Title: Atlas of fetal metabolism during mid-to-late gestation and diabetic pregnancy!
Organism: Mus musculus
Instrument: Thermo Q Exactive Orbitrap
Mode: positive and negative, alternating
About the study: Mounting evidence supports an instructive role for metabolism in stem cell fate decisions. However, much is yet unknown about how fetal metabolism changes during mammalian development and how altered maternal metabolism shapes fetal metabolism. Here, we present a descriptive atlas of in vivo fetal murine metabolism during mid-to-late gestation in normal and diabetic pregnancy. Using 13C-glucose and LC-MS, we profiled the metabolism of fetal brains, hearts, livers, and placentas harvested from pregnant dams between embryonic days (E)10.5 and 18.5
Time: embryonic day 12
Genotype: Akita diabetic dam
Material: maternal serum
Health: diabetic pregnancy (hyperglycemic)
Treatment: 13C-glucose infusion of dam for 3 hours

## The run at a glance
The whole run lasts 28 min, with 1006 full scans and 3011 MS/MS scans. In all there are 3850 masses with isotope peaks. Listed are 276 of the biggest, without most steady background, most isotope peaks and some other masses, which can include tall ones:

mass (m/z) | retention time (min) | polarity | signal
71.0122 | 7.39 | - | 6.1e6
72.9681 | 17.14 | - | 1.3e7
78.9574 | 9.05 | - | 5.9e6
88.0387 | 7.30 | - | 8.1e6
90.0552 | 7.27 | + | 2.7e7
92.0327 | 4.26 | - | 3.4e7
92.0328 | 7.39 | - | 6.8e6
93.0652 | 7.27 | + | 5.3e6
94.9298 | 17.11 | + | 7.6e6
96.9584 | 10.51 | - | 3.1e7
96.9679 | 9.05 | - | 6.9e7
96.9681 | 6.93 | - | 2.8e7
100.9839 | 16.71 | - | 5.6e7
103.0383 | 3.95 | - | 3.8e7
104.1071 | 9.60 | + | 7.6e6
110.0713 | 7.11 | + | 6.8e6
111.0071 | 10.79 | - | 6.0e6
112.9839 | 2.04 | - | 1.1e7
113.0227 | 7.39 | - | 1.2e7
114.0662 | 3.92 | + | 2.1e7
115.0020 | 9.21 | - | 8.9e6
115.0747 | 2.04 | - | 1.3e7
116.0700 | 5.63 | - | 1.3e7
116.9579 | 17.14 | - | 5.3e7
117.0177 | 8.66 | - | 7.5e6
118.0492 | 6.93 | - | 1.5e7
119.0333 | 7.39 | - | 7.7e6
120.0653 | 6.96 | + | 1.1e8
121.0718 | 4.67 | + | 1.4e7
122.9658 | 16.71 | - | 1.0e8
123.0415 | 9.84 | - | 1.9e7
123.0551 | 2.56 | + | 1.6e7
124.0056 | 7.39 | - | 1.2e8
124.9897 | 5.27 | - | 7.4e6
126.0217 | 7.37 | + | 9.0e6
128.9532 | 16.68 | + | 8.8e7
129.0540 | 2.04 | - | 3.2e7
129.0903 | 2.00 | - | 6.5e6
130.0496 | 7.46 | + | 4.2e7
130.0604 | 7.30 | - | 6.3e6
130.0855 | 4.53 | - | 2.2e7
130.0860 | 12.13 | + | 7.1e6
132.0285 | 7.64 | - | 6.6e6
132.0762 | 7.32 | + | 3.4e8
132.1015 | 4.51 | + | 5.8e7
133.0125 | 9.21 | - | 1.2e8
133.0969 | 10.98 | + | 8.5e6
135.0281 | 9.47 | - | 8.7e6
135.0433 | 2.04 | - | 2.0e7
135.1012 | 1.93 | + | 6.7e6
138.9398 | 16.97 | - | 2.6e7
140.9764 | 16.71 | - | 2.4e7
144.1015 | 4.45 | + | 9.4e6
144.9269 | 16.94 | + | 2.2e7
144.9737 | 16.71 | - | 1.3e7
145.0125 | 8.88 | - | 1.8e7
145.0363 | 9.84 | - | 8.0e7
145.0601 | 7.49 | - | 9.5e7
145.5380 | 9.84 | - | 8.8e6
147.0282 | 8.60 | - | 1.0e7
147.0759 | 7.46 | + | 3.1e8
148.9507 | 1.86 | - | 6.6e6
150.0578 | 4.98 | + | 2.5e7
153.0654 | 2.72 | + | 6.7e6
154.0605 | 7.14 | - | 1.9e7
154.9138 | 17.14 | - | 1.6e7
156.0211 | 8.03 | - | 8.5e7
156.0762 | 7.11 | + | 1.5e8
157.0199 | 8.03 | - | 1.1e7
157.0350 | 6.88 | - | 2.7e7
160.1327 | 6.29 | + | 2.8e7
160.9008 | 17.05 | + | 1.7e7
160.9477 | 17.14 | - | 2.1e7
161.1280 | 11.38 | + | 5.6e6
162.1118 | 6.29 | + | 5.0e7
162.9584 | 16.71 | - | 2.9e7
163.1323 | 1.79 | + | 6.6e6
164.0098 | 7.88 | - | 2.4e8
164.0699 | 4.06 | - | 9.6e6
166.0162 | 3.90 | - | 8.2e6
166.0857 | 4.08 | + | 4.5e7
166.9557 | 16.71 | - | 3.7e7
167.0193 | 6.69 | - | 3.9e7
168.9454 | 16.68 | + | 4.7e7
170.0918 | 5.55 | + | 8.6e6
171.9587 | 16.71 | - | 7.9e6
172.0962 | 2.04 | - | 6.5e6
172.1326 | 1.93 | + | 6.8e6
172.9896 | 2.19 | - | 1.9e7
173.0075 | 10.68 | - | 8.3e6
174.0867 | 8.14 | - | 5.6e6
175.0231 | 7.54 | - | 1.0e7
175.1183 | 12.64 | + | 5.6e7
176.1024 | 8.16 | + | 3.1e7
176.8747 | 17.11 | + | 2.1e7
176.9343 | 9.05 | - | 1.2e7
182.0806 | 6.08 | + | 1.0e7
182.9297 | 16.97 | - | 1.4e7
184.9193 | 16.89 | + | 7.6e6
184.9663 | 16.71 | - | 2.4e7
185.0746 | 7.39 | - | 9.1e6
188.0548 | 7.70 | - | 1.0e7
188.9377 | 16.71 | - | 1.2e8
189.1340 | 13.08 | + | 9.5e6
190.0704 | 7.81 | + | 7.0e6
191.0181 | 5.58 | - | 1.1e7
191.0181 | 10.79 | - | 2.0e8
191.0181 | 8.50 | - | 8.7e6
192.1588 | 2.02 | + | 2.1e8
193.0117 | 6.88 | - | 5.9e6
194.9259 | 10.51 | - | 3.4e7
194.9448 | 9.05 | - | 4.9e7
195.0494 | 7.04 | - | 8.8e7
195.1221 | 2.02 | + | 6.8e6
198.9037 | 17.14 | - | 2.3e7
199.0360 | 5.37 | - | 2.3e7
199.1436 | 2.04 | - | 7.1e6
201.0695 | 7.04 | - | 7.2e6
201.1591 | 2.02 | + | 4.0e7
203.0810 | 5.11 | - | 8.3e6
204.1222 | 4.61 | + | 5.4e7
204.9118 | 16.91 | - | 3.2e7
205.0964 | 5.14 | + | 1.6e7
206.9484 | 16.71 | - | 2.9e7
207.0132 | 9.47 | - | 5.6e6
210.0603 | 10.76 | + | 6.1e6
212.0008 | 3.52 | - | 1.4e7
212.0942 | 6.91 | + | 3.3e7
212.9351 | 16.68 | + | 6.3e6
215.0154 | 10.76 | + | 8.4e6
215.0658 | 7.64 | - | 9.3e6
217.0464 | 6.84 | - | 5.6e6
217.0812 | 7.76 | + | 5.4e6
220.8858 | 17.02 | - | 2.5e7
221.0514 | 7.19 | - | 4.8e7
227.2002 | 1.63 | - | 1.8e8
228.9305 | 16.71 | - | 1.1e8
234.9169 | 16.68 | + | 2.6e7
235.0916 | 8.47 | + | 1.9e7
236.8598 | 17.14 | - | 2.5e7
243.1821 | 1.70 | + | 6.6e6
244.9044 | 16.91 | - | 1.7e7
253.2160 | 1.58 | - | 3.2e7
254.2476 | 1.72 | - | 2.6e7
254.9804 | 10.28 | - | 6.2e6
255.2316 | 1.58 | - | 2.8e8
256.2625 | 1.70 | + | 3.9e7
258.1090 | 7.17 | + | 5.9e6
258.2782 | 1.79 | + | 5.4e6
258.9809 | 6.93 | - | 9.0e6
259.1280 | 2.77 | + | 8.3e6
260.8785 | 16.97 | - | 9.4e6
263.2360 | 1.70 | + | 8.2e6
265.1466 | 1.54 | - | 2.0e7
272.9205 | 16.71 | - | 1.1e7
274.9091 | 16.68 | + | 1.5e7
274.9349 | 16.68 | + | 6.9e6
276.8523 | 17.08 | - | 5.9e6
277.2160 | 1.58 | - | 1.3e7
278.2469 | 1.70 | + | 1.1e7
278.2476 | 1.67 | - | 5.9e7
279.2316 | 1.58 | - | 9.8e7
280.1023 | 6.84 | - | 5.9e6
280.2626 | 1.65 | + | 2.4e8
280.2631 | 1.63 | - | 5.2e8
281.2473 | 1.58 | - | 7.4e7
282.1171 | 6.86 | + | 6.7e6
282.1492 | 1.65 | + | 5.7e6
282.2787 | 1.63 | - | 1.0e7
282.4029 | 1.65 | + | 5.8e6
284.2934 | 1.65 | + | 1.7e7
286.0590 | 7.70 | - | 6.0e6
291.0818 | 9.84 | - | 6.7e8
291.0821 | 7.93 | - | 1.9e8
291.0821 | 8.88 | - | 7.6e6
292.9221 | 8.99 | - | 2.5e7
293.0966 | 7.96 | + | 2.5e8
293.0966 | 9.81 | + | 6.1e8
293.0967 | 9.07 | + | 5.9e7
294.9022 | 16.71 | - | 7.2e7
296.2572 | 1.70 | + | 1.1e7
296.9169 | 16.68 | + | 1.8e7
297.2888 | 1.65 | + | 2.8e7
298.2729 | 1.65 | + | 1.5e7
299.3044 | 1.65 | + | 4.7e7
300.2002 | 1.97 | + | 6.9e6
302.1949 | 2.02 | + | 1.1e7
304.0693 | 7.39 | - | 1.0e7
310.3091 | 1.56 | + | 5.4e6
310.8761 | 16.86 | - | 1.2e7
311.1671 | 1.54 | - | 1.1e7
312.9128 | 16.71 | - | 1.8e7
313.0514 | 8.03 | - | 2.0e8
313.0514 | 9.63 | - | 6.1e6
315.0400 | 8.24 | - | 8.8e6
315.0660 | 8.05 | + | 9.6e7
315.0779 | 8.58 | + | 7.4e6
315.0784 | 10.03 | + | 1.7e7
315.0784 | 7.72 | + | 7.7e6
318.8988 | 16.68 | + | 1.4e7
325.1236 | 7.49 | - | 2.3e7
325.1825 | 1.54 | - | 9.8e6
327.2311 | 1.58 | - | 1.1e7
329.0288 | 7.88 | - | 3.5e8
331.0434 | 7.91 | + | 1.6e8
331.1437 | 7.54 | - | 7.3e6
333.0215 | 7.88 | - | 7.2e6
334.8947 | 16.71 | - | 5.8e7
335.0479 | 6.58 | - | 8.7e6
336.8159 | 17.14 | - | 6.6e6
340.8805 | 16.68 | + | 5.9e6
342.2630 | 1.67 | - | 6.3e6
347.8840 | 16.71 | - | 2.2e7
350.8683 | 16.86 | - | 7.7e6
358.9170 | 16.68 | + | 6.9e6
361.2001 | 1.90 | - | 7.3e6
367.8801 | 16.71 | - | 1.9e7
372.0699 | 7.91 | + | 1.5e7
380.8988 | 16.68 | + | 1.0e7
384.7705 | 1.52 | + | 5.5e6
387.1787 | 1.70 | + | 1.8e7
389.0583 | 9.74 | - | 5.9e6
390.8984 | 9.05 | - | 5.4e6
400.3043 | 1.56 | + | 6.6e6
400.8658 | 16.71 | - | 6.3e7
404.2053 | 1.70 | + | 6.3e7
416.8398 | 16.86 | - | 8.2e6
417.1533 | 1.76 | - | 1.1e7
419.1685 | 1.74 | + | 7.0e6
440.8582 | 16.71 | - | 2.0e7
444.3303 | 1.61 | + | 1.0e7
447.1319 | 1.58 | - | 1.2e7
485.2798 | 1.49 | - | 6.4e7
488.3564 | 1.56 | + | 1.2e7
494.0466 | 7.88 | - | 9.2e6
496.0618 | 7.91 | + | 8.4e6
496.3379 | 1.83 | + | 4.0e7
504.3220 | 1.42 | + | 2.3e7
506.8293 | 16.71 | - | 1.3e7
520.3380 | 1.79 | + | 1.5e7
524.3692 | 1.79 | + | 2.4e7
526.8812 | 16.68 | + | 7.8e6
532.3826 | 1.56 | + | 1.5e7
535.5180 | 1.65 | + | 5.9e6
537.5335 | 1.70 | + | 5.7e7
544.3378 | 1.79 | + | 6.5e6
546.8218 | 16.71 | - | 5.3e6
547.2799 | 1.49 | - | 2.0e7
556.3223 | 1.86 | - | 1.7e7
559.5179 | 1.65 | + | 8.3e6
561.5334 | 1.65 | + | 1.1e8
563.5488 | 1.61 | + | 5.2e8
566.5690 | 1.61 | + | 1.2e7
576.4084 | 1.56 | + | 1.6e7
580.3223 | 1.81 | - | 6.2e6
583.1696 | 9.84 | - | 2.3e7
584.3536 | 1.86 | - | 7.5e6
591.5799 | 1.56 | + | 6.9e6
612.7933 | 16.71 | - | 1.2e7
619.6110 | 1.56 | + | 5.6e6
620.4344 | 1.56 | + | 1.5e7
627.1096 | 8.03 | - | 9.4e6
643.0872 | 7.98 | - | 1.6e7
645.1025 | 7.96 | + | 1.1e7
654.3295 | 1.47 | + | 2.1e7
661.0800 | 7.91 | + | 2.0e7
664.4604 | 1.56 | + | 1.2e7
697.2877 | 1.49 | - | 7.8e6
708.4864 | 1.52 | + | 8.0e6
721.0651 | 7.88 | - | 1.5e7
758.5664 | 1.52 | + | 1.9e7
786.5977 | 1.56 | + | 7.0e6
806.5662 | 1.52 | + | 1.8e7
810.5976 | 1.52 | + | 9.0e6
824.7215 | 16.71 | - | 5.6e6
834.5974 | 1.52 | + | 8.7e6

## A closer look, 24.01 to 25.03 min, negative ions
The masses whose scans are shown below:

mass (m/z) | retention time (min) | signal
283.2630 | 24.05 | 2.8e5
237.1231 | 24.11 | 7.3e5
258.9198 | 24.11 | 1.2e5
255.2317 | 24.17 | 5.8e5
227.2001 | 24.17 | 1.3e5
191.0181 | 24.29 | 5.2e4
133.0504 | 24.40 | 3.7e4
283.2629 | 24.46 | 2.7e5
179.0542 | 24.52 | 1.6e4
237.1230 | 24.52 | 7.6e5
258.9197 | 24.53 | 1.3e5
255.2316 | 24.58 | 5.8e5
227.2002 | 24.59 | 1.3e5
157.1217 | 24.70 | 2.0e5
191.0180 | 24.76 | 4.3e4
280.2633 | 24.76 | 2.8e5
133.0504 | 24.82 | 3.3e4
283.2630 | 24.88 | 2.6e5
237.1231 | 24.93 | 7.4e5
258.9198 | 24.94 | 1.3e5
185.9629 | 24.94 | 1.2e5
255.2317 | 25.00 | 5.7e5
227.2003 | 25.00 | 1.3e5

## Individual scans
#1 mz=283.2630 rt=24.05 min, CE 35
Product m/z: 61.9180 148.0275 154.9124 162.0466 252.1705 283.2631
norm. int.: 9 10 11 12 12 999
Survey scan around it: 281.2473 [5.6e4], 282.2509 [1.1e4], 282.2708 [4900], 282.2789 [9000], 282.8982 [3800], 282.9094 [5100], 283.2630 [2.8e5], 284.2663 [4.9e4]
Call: The ion is C18H35O2-.

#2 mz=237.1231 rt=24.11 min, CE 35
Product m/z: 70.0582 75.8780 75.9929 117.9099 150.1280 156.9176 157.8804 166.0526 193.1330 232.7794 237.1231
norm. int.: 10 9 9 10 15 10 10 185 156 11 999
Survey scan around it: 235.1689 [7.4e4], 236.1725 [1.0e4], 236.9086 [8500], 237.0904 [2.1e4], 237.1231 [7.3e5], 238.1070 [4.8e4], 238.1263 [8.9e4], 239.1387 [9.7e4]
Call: Best ion formula, uncertain: C12H17N2O3-.

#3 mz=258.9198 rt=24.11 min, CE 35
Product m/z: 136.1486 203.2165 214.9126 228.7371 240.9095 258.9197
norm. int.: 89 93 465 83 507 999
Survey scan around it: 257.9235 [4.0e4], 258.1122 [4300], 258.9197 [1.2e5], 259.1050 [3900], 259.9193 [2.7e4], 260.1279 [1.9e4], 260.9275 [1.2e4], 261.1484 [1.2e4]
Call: Reads as inorganic or metal-containing ion.

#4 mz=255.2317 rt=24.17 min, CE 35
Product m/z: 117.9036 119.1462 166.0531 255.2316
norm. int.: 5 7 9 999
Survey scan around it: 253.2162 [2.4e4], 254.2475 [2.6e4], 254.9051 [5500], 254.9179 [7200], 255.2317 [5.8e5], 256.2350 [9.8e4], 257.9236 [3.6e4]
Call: The ion is C16H31O2-.

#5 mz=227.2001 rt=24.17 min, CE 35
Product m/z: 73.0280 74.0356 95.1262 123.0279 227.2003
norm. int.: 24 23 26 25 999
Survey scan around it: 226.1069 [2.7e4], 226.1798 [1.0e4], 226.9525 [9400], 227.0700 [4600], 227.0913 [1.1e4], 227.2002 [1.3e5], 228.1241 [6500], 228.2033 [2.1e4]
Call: Best ion formula, uncertain: C14H27O2-.

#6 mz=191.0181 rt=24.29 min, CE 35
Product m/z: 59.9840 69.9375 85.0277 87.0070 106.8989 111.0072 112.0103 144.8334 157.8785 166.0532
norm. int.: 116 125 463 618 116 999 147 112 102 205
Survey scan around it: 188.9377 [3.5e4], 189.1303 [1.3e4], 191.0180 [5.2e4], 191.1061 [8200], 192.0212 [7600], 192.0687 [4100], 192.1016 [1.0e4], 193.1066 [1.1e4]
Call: The ion is C6H7O7-. A better scan would help confirm this. Some main peaks are unassigned, so the spectrum may be mixed.

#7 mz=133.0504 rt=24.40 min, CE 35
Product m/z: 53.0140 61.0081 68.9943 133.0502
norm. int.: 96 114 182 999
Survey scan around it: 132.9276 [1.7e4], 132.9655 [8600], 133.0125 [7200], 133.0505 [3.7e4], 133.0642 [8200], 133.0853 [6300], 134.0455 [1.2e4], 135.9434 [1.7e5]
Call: Best ion formula, uncertain: C5H9O4-. The spectrum may be mixed.

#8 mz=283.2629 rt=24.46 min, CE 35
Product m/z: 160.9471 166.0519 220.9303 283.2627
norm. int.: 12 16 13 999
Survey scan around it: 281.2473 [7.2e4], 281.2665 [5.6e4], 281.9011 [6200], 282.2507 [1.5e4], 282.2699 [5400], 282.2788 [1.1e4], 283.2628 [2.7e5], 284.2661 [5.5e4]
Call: The ion is C18H35O2-.

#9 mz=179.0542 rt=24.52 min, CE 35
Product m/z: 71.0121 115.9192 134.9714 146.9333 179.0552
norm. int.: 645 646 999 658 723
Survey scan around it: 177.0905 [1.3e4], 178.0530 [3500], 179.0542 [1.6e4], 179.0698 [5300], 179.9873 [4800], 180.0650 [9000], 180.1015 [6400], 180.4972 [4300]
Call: Best ion formula, uncertain: C6H11O6-. Another ion of the same compound would help confirm this. Some main peaks are unassigned, so the spectrum may be mixed.

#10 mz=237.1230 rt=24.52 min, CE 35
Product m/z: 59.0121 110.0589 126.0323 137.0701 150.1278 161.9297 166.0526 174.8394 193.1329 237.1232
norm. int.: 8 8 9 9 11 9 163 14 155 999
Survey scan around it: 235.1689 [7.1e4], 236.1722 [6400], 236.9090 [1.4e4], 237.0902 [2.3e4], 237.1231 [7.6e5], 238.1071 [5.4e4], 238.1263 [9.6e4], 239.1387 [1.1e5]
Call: Best ion formula, uncertain: C12H17N2O3-.

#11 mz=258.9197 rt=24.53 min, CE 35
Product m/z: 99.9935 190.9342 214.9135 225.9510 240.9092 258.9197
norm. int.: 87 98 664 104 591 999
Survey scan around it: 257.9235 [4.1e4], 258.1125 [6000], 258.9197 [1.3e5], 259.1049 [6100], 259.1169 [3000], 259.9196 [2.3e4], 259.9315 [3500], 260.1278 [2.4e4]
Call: Reads as inorganic or metal-containing ion. A better scan would help confirm this.

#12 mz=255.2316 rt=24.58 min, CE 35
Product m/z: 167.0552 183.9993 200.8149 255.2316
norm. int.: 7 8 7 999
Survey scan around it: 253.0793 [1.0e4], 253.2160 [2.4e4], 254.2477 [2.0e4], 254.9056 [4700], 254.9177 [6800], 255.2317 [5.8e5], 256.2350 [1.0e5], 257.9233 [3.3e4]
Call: Best ion formula, uncertain: C16H31O2-.

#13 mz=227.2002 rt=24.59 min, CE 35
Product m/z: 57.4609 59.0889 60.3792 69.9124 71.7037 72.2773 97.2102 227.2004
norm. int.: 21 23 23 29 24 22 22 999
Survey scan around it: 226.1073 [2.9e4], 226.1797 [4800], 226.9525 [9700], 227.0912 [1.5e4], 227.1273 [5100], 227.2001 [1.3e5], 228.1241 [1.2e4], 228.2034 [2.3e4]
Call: Best ion formula, uncertain: C14H27O2-. A better scan would help confirm this.

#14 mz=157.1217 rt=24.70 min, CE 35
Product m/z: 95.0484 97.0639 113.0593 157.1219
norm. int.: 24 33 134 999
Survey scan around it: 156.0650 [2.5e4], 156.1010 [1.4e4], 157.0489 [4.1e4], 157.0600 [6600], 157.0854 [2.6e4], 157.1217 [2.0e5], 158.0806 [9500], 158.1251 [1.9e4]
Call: The ion is C9H17O2-. A better scan would help confirm this.

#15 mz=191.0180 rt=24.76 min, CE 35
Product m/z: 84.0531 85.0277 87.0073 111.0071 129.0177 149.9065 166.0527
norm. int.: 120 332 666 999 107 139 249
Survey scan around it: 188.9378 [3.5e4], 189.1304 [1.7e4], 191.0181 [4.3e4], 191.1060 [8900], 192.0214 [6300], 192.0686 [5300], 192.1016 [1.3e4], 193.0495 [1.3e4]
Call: The ion is C6H7O7-. A better scan would help confirm this. Some main peaks are unassigned, so the spectrum may be mixed.

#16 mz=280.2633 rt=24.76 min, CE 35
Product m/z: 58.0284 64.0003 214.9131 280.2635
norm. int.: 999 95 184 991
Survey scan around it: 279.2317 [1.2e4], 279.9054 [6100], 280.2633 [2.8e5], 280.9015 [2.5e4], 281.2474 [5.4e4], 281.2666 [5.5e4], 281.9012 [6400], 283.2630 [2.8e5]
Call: Best ion formula, uncertain: C18H34NO-.

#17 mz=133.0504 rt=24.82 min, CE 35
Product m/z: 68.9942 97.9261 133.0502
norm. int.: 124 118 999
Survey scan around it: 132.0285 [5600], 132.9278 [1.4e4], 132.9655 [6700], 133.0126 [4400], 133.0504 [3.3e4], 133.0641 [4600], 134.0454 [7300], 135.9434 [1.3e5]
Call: The ion is C5H9O4-. A better scan would help confirm this.

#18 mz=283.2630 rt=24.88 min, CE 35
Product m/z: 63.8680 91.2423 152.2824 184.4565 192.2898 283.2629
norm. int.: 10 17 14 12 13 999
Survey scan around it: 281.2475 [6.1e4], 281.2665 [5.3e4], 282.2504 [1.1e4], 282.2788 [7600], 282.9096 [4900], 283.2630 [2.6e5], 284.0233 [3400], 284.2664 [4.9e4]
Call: The ion is C18H35O2-. A better scan would help confirm this.

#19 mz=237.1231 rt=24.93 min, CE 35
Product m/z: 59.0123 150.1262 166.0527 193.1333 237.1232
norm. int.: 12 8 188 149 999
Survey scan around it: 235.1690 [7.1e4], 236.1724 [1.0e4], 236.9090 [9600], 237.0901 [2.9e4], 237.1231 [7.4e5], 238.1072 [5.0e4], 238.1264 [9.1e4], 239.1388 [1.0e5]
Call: Best ion formula, uncertain: C12H17N2O3-.

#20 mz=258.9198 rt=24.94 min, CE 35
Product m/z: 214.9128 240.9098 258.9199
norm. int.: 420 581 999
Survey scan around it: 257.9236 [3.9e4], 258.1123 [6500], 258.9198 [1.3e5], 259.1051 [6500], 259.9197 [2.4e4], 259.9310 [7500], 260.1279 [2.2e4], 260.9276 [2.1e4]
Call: Reads as inorganic or metal-containing ion. A better scan would help confirm this.

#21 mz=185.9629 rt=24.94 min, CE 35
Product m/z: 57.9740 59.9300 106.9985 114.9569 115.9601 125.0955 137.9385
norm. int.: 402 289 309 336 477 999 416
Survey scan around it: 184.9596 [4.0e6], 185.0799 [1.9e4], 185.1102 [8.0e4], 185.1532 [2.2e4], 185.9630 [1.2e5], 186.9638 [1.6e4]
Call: Reads as inorganic or metal-containing ion.

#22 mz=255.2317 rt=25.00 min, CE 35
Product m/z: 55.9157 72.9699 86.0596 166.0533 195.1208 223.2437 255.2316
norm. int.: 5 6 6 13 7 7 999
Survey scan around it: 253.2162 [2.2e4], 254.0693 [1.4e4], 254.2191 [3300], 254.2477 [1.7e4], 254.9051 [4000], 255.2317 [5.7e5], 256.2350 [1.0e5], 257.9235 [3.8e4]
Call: Best ion formula, uncertain: C16H31O2-.

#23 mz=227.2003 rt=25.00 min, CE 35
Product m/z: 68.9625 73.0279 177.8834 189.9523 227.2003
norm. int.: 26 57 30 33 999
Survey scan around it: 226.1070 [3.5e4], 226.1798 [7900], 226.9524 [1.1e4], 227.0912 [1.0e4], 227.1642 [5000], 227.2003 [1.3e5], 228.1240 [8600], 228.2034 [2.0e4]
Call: Best ion formula, uncertain: C14H27O2-.

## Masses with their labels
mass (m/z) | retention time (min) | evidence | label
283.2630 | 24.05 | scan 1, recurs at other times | probably C18H35O2- (perhaps background, or a peak's tail)
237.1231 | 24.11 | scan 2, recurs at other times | tentatively C12H17N2O3- (perhaps background, or a peak's tail)
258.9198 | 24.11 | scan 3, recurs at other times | probably an inorganic or metal-containing ion (perhaps background, or a peak's tail)
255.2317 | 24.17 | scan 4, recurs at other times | probably C16H31O2- (perhaps background, or a peak's tail)
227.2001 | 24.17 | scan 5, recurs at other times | tentatively C14H27O2- (perhaps background, or a peak's tail)
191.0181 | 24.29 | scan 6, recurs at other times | probably C6H7O7- (the spectrum may be mixed) (perhaps background, or a peak's tail)
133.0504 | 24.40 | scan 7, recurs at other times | tentatively C5H9O4- (the spectrum may be mixed) (perhaps background, or a peak's tail)
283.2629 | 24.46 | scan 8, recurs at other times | probably C18H35O2- (perhaps background, or a peak's tail)
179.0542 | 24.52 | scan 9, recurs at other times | tentatively C6H11O6- (the spectrum may be mixed) (perhaps background, or a peak's tail)
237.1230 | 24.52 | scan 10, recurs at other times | tentatively C12H17N2O3- (perhaps background, or a peak's tail)
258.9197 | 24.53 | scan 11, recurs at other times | probably an inorganic or metal-containing ion (perhaps background, or a peak's tail)
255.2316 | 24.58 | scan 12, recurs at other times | tentatively C16H31O2- (perhaps background, or a peak's tail)
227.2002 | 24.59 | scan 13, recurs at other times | tentatively C14H27O2- (perhaps background, or a peak's tail)
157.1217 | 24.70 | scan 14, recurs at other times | probably C9H17O2- (perhaps background, or a peak's tail)
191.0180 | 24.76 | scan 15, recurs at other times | probably C6H7O7- (the spectrum may be mixed) (perhaps background, or a peak's tail)
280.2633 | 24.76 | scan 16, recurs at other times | tentatively C18H34NO- (perhaps background, or a peak's tail)
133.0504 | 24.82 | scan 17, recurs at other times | probably C5H9O4- (perhaps background, or a peak's tail)
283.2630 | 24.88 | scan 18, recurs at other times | probably C18H35O2- (perhaps background, or a peak's tail)
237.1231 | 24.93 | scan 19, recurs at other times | tentatively C12H17N2O3- (perhaps background, or a peak's tail)
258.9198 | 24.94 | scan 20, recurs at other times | probably an inorganic or metal-containing ion (perhaps background, or a peak's tail)
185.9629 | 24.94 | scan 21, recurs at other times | probably an inorganic or metal-containing ion (perhaps background, or a peak's tail)
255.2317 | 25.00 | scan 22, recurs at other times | tentatively C16H31O2- (perhaps background, or a peak's tail)
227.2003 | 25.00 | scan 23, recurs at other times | tentatively C14H27O2- (perhaps background, or a peak's tail)